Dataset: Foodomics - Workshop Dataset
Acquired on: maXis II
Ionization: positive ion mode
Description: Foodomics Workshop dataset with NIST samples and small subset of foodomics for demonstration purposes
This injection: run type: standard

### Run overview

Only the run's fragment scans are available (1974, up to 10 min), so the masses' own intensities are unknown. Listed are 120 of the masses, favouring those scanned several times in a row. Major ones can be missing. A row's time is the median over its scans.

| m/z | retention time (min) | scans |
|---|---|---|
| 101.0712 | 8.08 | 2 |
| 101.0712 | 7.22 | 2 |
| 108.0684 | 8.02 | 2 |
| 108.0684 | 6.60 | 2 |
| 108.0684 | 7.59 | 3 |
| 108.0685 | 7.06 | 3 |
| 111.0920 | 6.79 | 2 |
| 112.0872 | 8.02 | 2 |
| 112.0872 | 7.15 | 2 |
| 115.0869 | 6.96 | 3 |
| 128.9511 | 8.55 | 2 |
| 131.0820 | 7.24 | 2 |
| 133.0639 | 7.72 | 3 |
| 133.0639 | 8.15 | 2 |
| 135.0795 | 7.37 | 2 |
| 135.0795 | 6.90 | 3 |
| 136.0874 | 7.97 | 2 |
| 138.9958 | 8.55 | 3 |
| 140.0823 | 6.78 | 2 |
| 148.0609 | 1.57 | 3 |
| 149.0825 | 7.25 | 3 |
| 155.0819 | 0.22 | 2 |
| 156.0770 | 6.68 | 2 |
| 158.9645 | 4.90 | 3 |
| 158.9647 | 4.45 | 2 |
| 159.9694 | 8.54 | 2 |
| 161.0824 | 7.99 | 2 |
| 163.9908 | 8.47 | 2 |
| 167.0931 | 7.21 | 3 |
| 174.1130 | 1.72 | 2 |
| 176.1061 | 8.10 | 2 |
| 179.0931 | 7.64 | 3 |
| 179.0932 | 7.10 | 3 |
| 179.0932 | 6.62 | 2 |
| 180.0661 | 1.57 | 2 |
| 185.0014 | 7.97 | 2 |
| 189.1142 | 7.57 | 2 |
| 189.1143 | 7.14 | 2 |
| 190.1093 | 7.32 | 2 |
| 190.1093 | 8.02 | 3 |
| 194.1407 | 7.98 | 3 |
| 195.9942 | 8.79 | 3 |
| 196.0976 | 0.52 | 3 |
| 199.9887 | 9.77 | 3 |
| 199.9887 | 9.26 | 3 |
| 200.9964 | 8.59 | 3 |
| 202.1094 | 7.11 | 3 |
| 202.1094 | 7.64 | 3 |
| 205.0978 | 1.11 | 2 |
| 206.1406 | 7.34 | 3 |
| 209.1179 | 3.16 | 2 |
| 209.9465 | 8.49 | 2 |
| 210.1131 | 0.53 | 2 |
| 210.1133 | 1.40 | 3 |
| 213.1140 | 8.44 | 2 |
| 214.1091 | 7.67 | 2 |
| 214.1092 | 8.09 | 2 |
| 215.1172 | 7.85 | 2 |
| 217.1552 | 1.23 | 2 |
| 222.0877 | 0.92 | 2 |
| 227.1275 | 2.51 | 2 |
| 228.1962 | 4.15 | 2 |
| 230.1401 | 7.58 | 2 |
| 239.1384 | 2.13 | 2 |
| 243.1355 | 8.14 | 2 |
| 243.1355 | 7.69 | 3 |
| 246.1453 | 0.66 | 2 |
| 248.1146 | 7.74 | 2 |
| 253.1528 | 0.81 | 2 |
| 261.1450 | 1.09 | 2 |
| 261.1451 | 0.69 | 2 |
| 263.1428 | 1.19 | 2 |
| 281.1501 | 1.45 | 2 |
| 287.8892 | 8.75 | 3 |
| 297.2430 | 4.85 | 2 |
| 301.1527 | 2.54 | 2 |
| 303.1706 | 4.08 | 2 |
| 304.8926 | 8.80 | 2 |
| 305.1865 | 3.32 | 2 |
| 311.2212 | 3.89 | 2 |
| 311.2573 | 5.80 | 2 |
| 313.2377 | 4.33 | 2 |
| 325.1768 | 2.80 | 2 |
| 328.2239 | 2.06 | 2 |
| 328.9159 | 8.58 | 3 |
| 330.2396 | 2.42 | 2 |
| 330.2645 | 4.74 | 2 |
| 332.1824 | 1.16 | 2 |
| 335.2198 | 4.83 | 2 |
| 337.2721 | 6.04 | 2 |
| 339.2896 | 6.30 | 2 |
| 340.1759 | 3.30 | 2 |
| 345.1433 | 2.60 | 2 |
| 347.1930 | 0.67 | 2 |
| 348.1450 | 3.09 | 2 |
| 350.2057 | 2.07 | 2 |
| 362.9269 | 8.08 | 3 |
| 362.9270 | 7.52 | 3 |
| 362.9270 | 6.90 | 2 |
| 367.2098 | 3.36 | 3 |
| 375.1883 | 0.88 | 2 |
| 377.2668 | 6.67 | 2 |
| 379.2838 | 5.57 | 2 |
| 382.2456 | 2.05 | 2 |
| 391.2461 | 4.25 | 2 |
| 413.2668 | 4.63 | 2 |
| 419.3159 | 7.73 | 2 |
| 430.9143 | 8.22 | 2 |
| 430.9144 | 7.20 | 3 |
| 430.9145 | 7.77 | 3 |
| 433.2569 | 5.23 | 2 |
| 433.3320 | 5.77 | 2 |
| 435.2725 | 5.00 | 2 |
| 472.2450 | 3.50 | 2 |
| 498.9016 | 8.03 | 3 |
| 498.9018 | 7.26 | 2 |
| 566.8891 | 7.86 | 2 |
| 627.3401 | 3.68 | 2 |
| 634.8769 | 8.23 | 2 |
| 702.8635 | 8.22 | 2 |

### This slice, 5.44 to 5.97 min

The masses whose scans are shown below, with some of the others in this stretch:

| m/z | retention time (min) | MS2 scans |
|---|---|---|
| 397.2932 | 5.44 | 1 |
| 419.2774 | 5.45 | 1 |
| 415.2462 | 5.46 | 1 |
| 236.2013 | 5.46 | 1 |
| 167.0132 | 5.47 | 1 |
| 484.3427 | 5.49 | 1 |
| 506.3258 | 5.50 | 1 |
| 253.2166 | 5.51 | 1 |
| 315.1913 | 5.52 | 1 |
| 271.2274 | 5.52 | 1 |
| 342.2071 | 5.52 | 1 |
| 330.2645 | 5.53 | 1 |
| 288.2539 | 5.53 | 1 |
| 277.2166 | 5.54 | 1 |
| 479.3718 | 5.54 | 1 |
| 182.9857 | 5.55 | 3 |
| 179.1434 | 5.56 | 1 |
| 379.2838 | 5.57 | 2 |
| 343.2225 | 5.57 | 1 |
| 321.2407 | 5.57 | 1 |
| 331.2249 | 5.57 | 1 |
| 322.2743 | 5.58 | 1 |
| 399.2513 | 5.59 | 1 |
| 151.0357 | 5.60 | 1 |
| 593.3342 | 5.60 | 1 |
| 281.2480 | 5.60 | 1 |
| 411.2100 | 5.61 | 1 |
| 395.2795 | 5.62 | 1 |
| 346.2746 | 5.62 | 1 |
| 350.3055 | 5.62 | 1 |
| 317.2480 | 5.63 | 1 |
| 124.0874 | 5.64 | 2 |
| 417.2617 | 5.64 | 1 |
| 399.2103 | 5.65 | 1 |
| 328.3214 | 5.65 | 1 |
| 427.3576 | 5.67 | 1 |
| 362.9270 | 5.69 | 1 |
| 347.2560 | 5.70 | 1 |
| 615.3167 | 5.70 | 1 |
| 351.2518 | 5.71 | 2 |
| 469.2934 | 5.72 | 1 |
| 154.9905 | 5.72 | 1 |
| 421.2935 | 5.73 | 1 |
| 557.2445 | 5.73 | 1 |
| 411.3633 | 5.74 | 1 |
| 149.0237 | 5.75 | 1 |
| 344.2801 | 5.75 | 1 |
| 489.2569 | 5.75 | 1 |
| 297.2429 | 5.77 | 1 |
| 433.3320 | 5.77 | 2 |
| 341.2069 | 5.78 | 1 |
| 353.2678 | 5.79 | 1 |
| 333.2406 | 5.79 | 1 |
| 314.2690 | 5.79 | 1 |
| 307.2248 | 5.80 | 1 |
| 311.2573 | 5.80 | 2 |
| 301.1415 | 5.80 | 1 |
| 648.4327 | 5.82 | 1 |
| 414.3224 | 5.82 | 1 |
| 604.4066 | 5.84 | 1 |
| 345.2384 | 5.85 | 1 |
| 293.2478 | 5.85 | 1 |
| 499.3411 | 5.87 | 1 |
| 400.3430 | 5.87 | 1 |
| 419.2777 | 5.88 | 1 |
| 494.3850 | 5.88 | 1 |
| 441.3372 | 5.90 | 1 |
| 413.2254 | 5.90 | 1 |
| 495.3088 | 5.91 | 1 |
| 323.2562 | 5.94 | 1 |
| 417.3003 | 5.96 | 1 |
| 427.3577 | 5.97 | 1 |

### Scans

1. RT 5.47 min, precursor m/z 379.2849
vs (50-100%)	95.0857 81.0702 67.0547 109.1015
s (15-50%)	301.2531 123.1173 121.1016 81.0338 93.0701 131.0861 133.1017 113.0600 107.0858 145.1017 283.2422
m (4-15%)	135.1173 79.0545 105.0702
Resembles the [M+H]+ spectrum of Methyl Deoxycholate (COC(=O)CCC(C)C1CCC2C3CCC4CC(O)CCC4(C)C3CC(O)C12C, m/z 407.3156); the precursor differs by -C2H4. 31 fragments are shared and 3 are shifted. That gives C23H38O4 ([M+H]+). The link is tentative.
Peak formulas, by exact mass:
- 67.0547 = C5H7+
- 79.0545 = C6H7+
- 81.0338 = C5H5O+
- 81.0702 = C6H9+
- 93.0701 = C7H9+
- 95.0857 = C7H11+
- 105.0702 = C8H9+
- 107.0858 = C8H11+
- 109.1015 = C8H13+
- 121.1016 = C9H13+
- 123.1173 = C9H15+
- 131.0861 = C10H11+
- 133.1017 = C10H13+
- 135.1173 = C10H15+
- 145.1017 = C11H13+

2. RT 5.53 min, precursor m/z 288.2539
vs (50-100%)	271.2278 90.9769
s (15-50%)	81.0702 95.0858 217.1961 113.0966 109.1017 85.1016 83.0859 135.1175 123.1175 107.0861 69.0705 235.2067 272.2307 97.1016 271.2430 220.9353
Likely formula C16H30O3 ([M+NH4]+, ion C16H34NO3+). Likely class: Fatty Acyls.
Peak formulas, by exact mass:
- 69.0705 = C5H9+
- 81.0702 = C6H9+
- 83.0859 = C6H11+
- 85.1016 = C6H13+
- 95.0858 = C7H11+
- 97.1016 = C7H13+ (loss of C9H21NO3)
- 107.0861 = C8H11+
- 109.1017 = C8H13+
- 113.0966 = C7H13O+ (loss of C9H21NO2)
- 123.1175 = C9H15+
- 135.1175 = C10H15+
- 217.1961 = C16H25+
- 235.2067 = C16H27O+ (loss of 2 H2O + NH3)
- 271.2278 = C16H31O3+ (loss of NH3)

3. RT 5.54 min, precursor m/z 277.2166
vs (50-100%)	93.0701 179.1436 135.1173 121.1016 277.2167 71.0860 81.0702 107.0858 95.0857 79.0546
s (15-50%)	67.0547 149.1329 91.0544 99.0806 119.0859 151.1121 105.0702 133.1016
Ion formula C18H29O2+; adduct and structure open.
Peak formulas, by exact mass:
- 67.0547 = C5H7+
- 71.0860 = C5H11+
- 79.0546 = C6H7+ (loss of C12H22O2)
- 81.0702 = C6H9+ (loss of C12H20O2)
- 91.0544 = C7H7+ (loss of C11H22O2)
- 93.0701 = C7H9+ (loss of C11H20O2)
- 95.0857 = C7H11+ (loss of C11H18O2)
- 99.0806 = C6H11O+ (loss of C12H18O)
- 105.0702 = C8H9+ (loss of C10H20O2)
- 107.0858 = C8H11+ (loss of C10H18O2)
- 119.0859 = C9H11+ (loss of C9H18O2)
- 121.1016 = C9H13+ (loss of C9H16O2)
- 133.1016 = C10H13+ (loss of C8H16O2)
- 135.1173 = C10H15+ (loss of C8H14O2)
- 149.1329 = C11H17+ (loss of C7H12O2)
- 151.1121 = C10H15O+ (loss of C8H14O)
- 179.1436 = C12H19O+ (loss of C6H10O)
- 277.2167 = C18H29O2+ precursor

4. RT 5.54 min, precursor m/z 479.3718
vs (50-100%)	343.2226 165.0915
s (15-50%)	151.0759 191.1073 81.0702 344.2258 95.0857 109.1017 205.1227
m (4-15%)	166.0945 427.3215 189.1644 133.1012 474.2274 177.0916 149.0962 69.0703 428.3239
Likely formula C29H50O5 ([M+H]+, ion C29H51O5+). Likely class: Prenol lipids.
Peak formulas, by exact mass:
- 69.0703 = C5H9+
- 81.0702 = C6H9+
- 95.0857 = C7H11+
- 109.1017 = C8H13+
- 133.1012 = C10H13+
- 149.0962 = C10H13O+
- 151.0759 = C9H11O2+
- 165.0915 = C10H13O2+
- 177.0916 = C11H13O2+
- 189.1644 = C14H21+
- 191.1073 = C12H15O2+
- 205.1227 = C13H17O2+
- 427.3215 = C28H43O3+
Candidates for C29H50O5 [M+H]+, with the chance of each:
- Cc1c(C)c2c(c(C)c1O)CCC(C)(CCCC(C)CCCC(C)(O)CCC(O)C(C)(C)O)O2 0.28
- Cc1c(C)c2c(c(C)c1O)CCC(C)(CCCC(CO)CCCC(CO)CCCC(C)CO)O2 0.08
- CCC(O)C(O)CCC(C)(O)CCCC(C)CCCC1(C)CCc2c(C)c(O)c(C)c(C)c2O1 0.07
- not listed 0.57

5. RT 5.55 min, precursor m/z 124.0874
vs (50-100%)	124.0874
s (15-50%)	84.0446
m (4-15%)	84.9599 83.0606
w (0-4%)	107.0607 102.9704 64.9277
Tentative composition C6H10N3+.

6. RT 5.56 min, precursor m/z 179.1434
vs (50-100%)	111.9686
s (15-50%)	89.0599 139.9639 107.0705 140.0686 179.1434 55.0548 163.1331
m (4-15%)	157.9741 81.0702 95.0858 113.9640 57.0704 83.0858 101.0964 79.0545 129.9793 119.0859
Ion formula C12H19O+; adduct and structure open. Much of the strong signal is not assigned to this ion.

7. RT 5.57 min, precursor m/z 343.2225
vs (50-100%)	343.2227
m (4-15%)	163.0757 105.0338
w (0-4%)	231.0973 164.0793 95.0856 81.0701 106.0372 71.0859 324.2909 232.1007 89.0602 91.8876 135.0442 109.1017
Low-mass fragments fit 95.0856 C7H11+, 81.0701 C6H9+, 71.0859 C5H11+.

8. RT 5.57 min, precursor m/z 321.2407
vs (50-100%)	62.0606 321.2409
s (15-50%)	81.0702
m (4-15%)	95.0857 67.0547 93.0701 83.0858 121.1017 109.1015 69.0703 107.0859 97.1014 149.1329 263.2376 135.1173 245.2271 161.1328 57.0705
Ion formula C18H34NaO3+; adduct and structure open.

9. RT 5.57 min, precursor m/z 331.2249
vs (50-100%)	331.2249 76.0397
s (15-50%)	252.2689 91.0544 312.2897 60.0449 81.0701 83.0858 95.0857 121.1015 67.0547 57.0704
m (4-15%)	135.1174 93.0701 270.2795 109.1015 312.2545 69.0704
Ion formula C19H32NaO3+; adduct and structure open. Another ion of the same compound would help confirm this.
Peak formulas, by exact mass:
- 57.0704 = C4H9+
- 67.0547 = C5H7+
- 69.0704 = C5H9+
- 81.0701 = C6H9+
- 83.0858 = C6H11+
- 91.0544 = C7H7+
- 93.0701 = C7H9+
- 95.0857 = C7H11+
- 109.1015 = C8H13+
- 121.1015 = C9H13+
- 135.1174 = C10H15+ (loss of C9H17NaO3)
- 331.2249 = C19H32NaO3+ precursor

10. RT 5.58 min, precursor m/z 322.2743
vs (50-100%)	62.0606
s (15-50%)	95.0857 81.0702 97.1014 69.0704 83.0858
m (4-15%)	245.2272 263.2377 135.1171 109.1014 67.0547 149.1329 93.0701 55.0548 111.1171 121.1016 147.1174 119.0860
Lipid: NAE 18:3 (C20H35NO2, [M+H]+). Double-bond position and branching are not determined.
Peak formulas, by exact mass:
- 55.0548 = C4H7+
- 62.0606 = C2H8NO+
- 67.0547 = C5H7+
- 69.0704 = C5H9+
- 81.0702 = C6H9+
- 83.0858 = C6H11+
- 93.0701 = C7H9+
- 95.0857 = C7H11+
- 97.1014 = C7H13+
- 109.1014 = C8H13+
- 111.1171 = C8H15+
- 119.0860 = C9H11+
- 121.1016 = C9H13+
- 135.1171 = C10H15+ (loss of C10H21NO2)
- 147.1174 = C11H15+ (loss of C9H21NO2)
- 149.1329 = C11H17+ (loss of C9H19NO2)
- 245.2272 = C18H29+ (loss of C2H7NO2)
- 263.2377 = C18H31O+ (loss of C2H5NO)

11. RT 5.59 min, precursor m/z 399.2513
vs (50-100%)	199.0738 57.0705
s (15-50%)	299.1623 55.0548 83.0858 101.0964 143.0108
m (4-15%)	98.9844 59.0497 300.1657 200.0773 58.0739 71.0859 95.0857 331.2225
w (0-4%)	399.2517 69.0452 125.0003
[M+H]+ of C18H39O7P: Tri(butoxyethyl)phosphate, CCCCOCCOP(=O)(OCCOCCCC)OCCOCCCC.
Peak formulas, by exact mass:
- 55.0548 = C4H7+
- 57.0705 = C4H9+ (piece *CCCC)
- 59.0497 = C3H7O+
- 71.0859 = C5H11+
- 83.0858 = C6H11+
- 95.0857 = C7H11+
- 98.9844 = H4O4P+
- 101.0964 = C6H13O+ (piece *CCOCCCC)
- 143.0108 = C2H8O5P+
- 199.0738 = C6H16O5P+
- 299.1623 = C12H28O6P+ (piece *OP(=O)(OCCOCCCC)OCCOCCCC)
- 399.2517 = C18H40O7P+ precursor
Candidates for C18H39O7P [M+H]+, with the chance of each:
- Tri(butoxyethyl)phosphate, CCCCOCCOP(=O)(OCCOCCCC)OCCOCCCC 0.96
- not listed 0.04

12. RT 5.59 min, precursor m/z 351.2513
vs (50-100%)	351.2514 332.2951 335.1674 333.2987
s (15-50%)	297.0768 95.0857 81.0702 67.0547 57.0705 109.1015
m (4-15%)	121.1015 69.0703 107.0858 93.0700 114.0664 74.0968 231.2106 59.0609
Tentative composition C19H36NaO4+.

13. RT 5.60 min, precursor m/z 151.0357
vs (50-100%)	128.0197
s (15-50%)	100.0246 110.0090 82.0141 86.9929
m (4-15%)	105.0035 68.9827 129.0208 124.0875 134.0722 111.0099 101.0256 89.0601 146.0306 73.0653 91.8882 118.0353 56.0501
Reads as magnesium adduct ion (MgC5H7N2O2+).

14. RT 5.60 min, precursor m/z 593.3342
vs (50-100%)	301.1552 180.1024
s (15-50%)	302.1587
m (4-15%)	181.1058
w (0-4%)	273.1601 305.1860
Ion formula C33H45N4O6+; adduct and structure open. Likely class: Tetrapyrroles and derivatives.
Peak formulas, by exact mass:
- 180.1024 = C10H14NO2+
- 301.1552 = C17H21N2O3+

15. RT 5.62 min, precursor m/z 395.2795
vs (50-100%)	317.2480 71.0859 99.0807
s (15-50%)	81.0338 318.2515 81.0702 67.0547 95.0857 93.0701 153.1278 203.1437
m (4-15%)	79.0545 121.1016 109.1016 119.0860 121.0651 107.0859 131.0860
Likely formula C23H38O5 ([M+H]+, ion C23H39O5+). Another ion of the same compound would help confirm this.
Peak formulas, by exact mass:
- 67.0547 = C5H7+
- 71.0859 = C5H11+
- 79.0545 = C6H7+
- 81.0338 = C5H5O+
- 81.0702 = C6H9+
- 93.0701 = C7H9+
- 95.0857 = C7H11+
- 99.0807 = C6H11O+
- 107.0859 = C8H11+
- 109.1016 = C8H13+
- 119.0860 = C9H11+
- 121.0651 = C8H9O+
- 121.1016 = C9H13+
- 131.0860 = C10H11+
- 153.1278 = C10H17O+
- 203.1437 = C14H19O+ (loss of C9H20O4)
- 317.2480 = C21H33O2+ (loss of C2H6O3)

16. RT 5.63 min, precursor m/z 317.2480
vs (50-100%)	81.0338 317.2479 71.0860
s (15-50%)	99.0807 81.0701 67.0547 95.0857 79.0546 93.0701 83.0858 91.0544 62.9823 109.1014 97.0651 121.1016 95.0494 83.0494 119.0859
Ion formula C21H33O2+; adduct and structure open.
Peak formulas, by exact mass:
- 67.0547 = C5H7+
- 71.0860 = C5H11+
- 79.0546 = C6H7+
- 81.0338 = C5H5O+
- 81.0701 = C6H9+
- 83.0494 = C5H7O+
- 83.0858 = C6H11+
- 91.0544 = C7H7+
- 93.0701 = C7H9+
- 95.0494 = C6H7O+
- 95.0857 = C7H11+
- 97.0651 = C6H9O+
- 99.0807 = C6H11O+
- 109.1014 = C8H13+
- 119.0859 = C9H11+ (loss of C12H22O2)
- 121.1016 = C9H13+ (loss of C12H20O2)
- 317.2479 = C21H33O2+ precursor
Candidates for C21H32O2 [M+H]+, with the chance of each:
- CCCCCC(=O)C=CC=CCCCCCCCc1ccco1 (in silico) 0.11
- not listed 0.89

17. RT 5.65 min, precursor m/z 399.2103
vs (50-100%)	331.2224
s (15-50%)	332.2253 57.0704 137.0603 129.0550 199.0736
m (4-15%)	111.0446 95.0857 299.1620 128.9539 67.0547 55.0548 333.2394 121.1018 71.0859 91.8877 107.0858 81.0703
Low-mass fragments fit 137.0603 C8H9O2+, 129.0550 C6H9O3+, 121.1018 C9H13+, 111.0446 C6H7O2+, 107.0858 C8H11+, 95.0857 C7H11+, 81.0703 C6H9+, 71.0859 C5H11+, 67.0547 C5H7+, 57.0704 C4H9+, 55.0548 C4H7+.

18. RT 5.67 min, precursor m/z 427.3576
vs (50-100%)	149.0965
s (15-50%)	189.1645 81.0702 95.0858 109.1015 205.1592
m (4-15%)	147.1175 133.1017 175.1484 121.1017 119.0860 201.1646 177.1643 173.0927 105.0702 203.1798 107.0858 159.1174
Ion formula C29H47O2+; adduct and structure open.
Peak formulas, by exact mass:
- 81.0702 = C6H9+
- 95.0858 = C7H11+
- 105.0702 = C8H9+
- 107.0858 = C8H11+
- 109.1015 = C8H13+
- 119.0860 = C9H11+
- 121.1017 = C9H13+
- 133.1017 = C10H13+
- 147.1175 = C11H15+
- 149.0965 = C10H13O+
- 159.1174 = C12H15+
- 175.1484 = C13H19+
- 177.1643 = C13H21+
- 189.1645 = C14H21+
- 201.1646 = C15H21+
- 203.1798 = C15H23+
- 205.1592 = C14H21O+

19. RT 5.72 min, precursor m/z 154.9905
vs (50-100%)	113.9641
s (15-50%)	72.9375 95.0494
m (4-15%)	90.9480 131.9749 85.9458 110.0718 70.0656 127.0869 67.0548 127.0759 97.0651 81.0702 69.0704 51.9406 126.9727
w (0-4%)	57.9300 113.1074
Reads as iron adduct ion (FeC4H7N2O+).

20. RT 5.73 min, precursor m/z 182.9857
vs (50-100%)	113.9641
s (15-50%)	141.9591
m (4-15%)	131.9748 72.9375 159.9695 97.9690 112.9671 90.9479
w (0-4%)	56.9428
Reads as inorganic or metal-containing ion.

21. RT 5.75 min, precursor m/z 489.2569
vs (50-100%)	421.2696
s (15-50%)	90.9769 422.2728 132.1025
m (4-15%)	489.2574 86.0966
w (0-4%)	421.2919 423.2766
Low-mass fragments fit 132.1025 C6H14NO2+, 86.0966 C5H12N+.

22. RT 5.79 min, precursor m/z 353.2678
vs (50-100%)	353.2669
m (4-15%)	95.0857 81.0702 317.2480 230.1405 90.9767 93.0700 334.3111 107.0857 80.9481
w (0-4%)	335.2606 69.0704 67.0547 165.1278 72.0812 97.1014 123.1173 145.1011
Mass differences fit 2 H2O to 317.2480. Low-mass fragments fit 165.1278 C11H17O+, 145.1011 C11H13+, 123.1173 C9H15+, 107.0857 C8H11+, 97.1014 C7H13+, 95.0857 C7H11+, 93.0700 C7H9+, 81.0702 C6H9+, 72.0812 C4H10N+, 69.0704 C5H9+, 67.0547 C5H7+.

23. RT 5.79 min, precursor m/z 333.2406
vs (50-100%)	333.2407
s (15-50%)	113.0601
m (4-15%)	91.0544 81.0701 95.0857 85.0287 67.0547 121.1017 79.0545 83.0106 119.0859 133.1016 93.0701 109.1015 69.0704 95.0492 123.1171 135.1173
Likely formula C19H34O3 ([M+Na]+, ion C19H34NaO3+).
Peak formulas, by exact mass:
- 67.0547 = C5H7+
- 69.0704 = C5H9+
- 79.0545 = C6H7+
- 81.0701 = C6H9+
- 83.0106 = C2H4NaO2+
- 85.0287 = C4H5O2+
- 91.0544 = C7H7+
- 93.0701 = C7H9+
- 95.0492 = C6H7O+
- 95.0857 = C7H11+
- 109.1015 = C8H13+
- 113.0601 = C6H9O2+
- 119.0859 = C9H11+
- 121.1017 = C9H13+
- 123.1171 = C9H15+
- 133.1016 = C10H13+
- 135.1173 = C10H15+ (loss of C9H19NaO3)
- 333.2407 = C19H34NaO3+ precursor

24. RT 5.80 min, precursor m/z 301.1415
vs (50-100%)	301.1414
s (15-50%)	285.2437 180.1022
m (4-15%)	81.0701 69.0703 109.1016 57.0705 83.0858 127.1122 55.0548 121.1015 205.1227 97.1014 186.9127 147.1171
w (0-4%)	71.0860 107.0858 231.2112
Tentative composition C16H22NaO4+.
Peak formulas, by exact mass:
- 55.0548 = C4H7+
- 57.0705 = C4H9+
- 69.0703 = C5H9+
- 71.0860 = C5H11+
- 81.0701 = C6H9+
- 83.0858 = C6H11+
- 97.1014 = C7H13+
- 107.0858 = C8H11+ (loss of C8H11NaO4)
- 109.1016 = C8H13+ (loss of C8H9NaO4)
- 121.1015 = C9H13+ (loss of C7H9NaO4)
- 127.1122 = C8H15O+ (loss of C8H7NaO3)
- 147.1171 = C11H15+ (loss of C5H7NaO4)
- 205.1227 = C13H17O2+ (loss of C3H5NaO2)
- 301.1414 = C16H22NaO4+ precursor

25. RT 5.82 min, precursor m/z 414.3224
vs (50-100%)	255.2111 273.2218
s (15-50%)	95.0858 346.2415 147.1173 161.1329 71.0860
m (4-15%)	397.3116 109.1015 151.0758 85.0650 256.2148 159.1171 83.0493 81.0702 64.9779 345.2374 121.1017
Tentative composition C23H44NO5+. Much of the strong signal is not assigned to this ion.

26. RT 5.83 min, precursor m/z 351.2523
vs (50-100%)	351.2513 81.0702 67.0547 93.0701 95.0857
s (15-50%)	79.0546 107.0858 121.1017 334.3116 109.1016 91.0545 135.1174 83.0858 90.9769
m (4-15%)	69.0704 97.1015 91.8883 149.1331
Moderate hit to 10-Gingerol, CCCCCCCCCC(O)CC(=O)CCc1ccc(O)c(OC)c1; C21H34O4 as [M+H]+. The formula is firmer than the structure. Chain isomers are possible. Class: Benzenoids / Phenols.
Peak formulas, by exact mass:
- 67.0547 = C5H7+
- 69.0704 = C5H9+
- 79.0546 = C6H7+
- 81.0702 = C6H9+
- 83.0858 = C6H11+
- 91.0545 = C7H7+
- 93.0701 = C7H9+
- 95.0857 = C7H11+
- 97.1015 = C7H13+
- 107.0858 = C8H11+
- 109.1016 = C8H13+
- 121.1017 = C9H13+
- 135.1174 = C10H15+
- 149.1331 = C11H17+
- 351.2513 = C21H35O4+ precursor

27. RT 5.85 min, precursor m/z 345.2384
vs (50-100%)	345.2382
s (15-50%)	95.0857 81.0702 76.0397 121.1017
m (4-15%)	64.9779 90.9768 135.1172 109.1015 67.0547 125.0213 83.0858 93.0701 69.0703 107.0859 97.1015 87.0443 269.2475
Low-mass fragments fit 135.1172 C10H15+, 121.1017 C9H13+, 109.1015 C8H13+, 107.0859 C8H11+, 97.1015 C7H13+, 95.0857 C7H11+, 93.0701 C7H9+, 87.0443 C4H7O2+, 83.0858 C6H11+, 81.0702 C6H9+, 76.0397 C2H6NO2+, 69.0703 C5H9+, 67.0547 C5H7+. Ranked ion formulas (unconfirmed): C17H33N2O5+, score 0.22.

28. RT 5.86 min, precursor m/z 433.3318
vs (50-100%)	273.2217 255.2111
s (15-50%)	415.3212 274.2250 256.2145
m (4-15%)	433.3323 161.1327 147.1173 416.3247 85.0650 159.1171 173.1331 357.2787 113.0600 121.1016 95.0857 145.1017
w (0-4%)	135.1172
Tentatively Barbourgenin, CC1C2C(CC3C4CCC5CC(O)CCC5(C)C4CCC32C)OC12CCC(CO)CO2 or a related isomer (C27H44O4, [M+H]+).
Peak formulas, by exact mass:
- 85.0650 = C5H9O+
- 95.0857 = C7H11+
- 113.0600 = C6H9O2+
- 121.1016 = C9H13+
- 145.1017 = C11H13+
- 147.1173 = C11H15+
- 159.1171 = C12H15+
- 161.1327 = C12H17+
- 173.1331 = C13H17+
- 255.2111 = C19H27+ (loss of C8H18O4)
- 273.2217 = C19H29O+ (loss of C8H16O3)
- 357.2787 = C24H37O2+ (loss of C3H8O2)
- 415.3212 = C27H43O3+ (loss of H2O)
- 433.3323 = C27H45O4+ precursor

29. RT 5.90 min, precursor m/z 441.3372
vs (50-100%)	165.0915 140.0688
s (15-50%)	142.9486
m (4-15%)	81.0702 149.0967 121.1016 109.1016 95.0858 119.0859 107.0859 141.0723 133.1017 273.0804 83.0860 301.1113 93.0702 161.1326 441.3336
Tentative composition C29H45O3+.
Peak formulas, by exact mass:
- 81.0702 = C6H9+
- 83.0860 = C6H11+
- 93.0702 = C7H9+
- 95.0858 = C7H11+
- 107.0859 = C8H11+
- 109.1016 = C8H13+
- 119.0859 = C9H11+
- 121.1016 = C9H13+
- 133.1017 = C10H13+
- 149.0967 = C10H13O+
- 161.1326 = C12H17+
- 165.0915 = C10H13O2+
- 441.3336 = C29H45O3+ precursor
Candidates for C29H44O3 [M+H]+, with the chance of each:
- 13'-hydroxy-alpha-tocotrienol, CC(=CCCC(C)=CCCC(C)=CCCC1(C)CCc2c(C)c(O)c(C)c(C)c2O1)CO 0.12
- CC(C)=CCC(=O)C(C)CCCC(C)=CCCC1(C)CCc2c(C)c(O)c(C)c(C)c2O1 (in silico) 0.05
- CC(=CCCC(C)=CCCC(C)CCc1c(C)c(O)c(C)c(C)c1O)CCC=C1COC1 0.04
- not listed 0.79

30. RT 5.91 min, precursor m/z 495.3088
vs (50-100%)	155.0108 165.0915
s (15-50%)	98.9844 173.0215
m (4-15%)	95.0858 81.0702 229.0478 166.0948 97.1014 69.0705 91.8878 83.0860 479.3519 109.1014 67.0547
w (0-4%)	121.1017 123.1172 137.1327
Likely formula C24H47O8P ([M+H]+, ion C24H48O8P+). Likely class: Glycerophospholipids.
Peak formulas, by exact mass:
- 67.0547 = C5H7+
- 69.0705 = C5H9+
- 81.0702 = C6H9+
- 83.0860 = C6H11+
- 95.0858 = C7H11+
- 97.1014 = C7H13+
- 98.9844 = H4O4P+
- 109.1014 = C8H13+
- 155.0108 = C3H8O5P+
- 165.0915 = C10H13O2+
- 173.0215 = C3H10O6P+
- 229.0478 = C6H14O7P+

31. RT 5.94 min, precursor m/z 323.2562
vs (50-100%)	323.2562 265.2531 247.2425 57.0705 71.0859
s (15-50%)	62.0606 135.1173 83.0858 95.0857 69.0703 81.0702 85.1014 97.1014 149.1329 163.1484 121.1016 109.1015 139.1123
Tentative composition C18H36NaO3+.
Peak formulas, by exact mass:
- 57.0705 = C4H9+
- 69.0703 = C5H9+
- 71.0859 = C5H11+
- 81.0702 = C6H9+
- 83.0858 = C6H11+
- 85.1014 = C6H13+
- 95.0857 = C7H11+
- 97.1014 = C7H13+
- 109.1015 = C8H13+
- 121.1016 = C9H13+
- 135.1173 = C10H15+
- 139.1123 = C9H15O+
- 149.1329 = C11H17+
- 163.1484 = C12H19+
- 247.2425 = C18H31+
- 265.2531 = C18H33O+
- 323.2562 = C18H36NaO3+ precursor

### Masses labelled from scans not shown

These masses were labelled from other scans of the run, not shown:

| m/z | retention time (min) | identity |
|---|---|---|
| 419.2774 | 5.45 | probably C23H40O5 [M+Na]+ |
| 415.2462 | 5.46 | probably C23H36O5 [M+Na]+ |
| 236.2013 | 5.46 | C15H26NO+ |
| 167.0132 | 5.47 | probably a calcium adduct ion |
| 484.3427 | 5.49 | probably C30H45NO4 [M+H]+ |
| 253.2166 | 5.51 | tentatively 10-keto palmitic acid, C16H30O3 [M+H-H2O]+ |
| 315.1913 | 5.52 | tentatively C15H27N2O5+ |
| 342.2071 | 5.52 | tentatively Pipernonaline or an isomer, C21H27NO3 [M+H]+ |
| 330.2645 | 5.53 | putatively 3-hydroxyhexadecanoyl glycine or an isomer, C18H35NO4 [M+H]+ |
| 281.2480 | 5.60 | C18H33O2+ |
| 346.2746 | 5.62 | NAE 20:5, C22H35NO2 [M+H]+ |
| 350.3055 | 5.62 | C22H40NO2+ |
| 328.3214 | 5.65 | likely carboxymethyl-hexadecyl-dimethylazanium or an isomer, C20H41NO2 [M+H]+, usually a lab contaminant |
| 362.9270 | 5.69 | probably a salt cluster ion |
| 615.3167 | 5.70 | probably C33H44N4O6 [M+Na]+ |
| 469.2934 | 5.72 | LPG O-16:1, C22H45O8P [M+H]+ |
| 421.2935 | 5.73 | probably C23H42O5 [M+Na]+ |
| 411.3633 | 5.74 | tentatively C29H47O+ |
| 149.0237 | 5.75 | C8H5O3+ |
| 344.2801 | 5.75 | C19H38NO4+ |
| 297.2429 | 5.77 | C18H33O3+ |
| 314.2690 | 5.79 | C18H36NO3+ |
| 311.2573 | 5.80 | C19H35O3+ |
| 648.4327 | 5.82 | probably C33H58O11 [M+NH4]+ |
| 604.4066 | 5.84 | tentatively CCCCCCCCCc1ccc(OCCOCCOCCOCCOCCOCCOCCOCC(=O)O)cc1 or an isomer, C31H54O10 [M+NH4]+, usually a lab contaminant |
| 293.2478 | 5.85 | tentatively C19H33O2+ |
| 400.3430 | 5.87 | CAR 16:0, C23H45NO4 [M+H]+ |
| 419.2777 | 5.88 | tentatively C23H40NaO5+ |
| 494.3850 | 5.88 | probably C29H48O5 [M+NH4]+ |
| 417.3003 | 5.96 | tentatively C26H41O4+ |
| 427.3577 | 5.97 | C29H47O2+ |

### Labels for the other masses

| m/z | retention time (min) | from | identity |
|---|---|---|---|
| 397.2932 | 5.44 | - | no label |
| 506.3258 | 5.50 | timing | probably [M+Na]+ of the molecule that gives 484.3427 (C30H45NO4) |
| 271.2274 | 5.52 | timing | probably [M+H]+ of the molecule that gives 253.2166 (tentatively 10-keto palmitic acid) |
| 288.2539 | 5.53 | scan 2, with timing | probably [M+NH4]+ of the molecule that gives 253.2166 (tentatively 10-keto palmitic acid) |
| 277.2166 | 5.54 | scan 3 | C18H29O2+ |
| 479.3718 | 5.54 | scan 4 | probably C29H50O5 [M+H]+ |
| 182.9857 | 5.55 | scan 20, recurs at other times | probably an inorganic or metal-containing ion (perhaps background, or a peak's tail) |
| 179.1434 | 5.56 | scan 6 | probably C12H19O+ (the spectrum may be mixed) |
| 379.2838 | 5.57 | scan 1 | probably C23H38O4 [M+H]+ |
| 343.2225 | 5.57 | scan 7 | no label |
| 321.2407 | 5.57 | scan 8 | probably C18H34NaO3+ |
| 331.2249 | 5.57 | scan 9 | probably C19H32NaO3+ |
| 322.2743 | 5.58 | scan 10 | NAE 18:3, C20H35NO2 [M+H]+ |
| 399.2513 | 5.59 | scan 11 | Tri(butoxyethyl)phosphate, C18H39O7P [M+H]+, usually a lab contaminant |
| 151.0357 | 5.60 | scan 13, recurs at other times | probably a magnesium adduct ion (perhaps background, or a peak's tail) |
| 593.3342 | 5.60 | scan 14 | C33H45N4O6+ |
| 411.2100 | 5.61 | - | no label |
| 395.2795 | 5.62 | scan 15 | probably C23H38O5 [M+H]+ |
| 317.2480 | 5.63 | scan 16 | C21H33O2+ |
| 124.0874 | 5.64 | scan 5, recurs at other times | tentatively C6H10N3+ (perhaps background, or a peak's tail) |
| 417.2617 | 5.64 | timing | probably [M+Na]+ of the molecule that gives 395.2795 (C23H38O5) |
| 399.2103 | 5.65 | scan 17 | no label |
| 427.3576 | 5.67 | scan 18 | C29H47O2+ |
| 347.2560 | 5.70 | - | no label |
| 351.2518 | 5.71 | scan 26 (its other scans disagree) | tentatively 10-Gingerol or an isomer, C21H34O4 [M+H]+ |
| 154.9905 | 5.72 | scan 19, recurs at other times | probably an iron adduct ion (perhaps background, or a peak's tail) |
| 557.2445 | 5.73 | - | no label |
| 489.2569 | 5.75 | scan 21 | no label |
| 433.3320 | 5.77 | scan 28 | tentatively Barbourgenin or an isomer, C27H44O4 [M+H]+ |
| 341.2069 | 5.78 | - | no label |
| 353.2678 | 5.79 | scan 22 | no label |
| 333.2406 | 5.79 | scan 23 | probably C19H34O3 [M+Na]+ |
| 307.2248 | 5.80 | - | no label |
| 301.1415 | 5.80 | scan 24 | tentatively C16H22NaO4+ |
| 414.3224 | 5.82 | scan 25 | tentatively C23H44NO5+ (the spectrum may be mixed) |
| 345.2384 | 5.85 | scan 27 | no label |
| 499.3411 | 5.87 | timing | probably [M+Na]+ of the molecule that gives 494.3850 (C29H48O5) |
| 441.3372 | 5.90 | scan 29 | tentatively C29H45O3+ |
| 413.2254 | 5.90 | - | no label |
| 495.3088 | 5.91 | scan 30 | probably C24H47O8P [M+H]+ |
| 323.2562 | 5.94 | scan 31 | tentatively C18H36NaO3+ |

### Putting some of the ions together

- At 5.49 min, 2 masses probably come from one molecule, C30H45NO4: 484.3427 [M+H]+ and 506.3258 [M+Na]+.
- At 5.51 min, 3 masses probably come from one molecule, tentatively 10-keto palmitic acid (C16H30O3): 253.2166 [M+H-H2O]+, 271.2274 [M+H]+ and 288.2539 [M+NH4]+.
- At 5.62 min, 2 masses probably come from one molecule, C23H38O5: 395.2795 [M+H]+ and 417.2617 [M+Na]+.
- At 5.88 min, 2 masses probably come from one molecule, C29H48O5: 494.3850 [M+NH4]+ and 499.3411 [M+Na]+.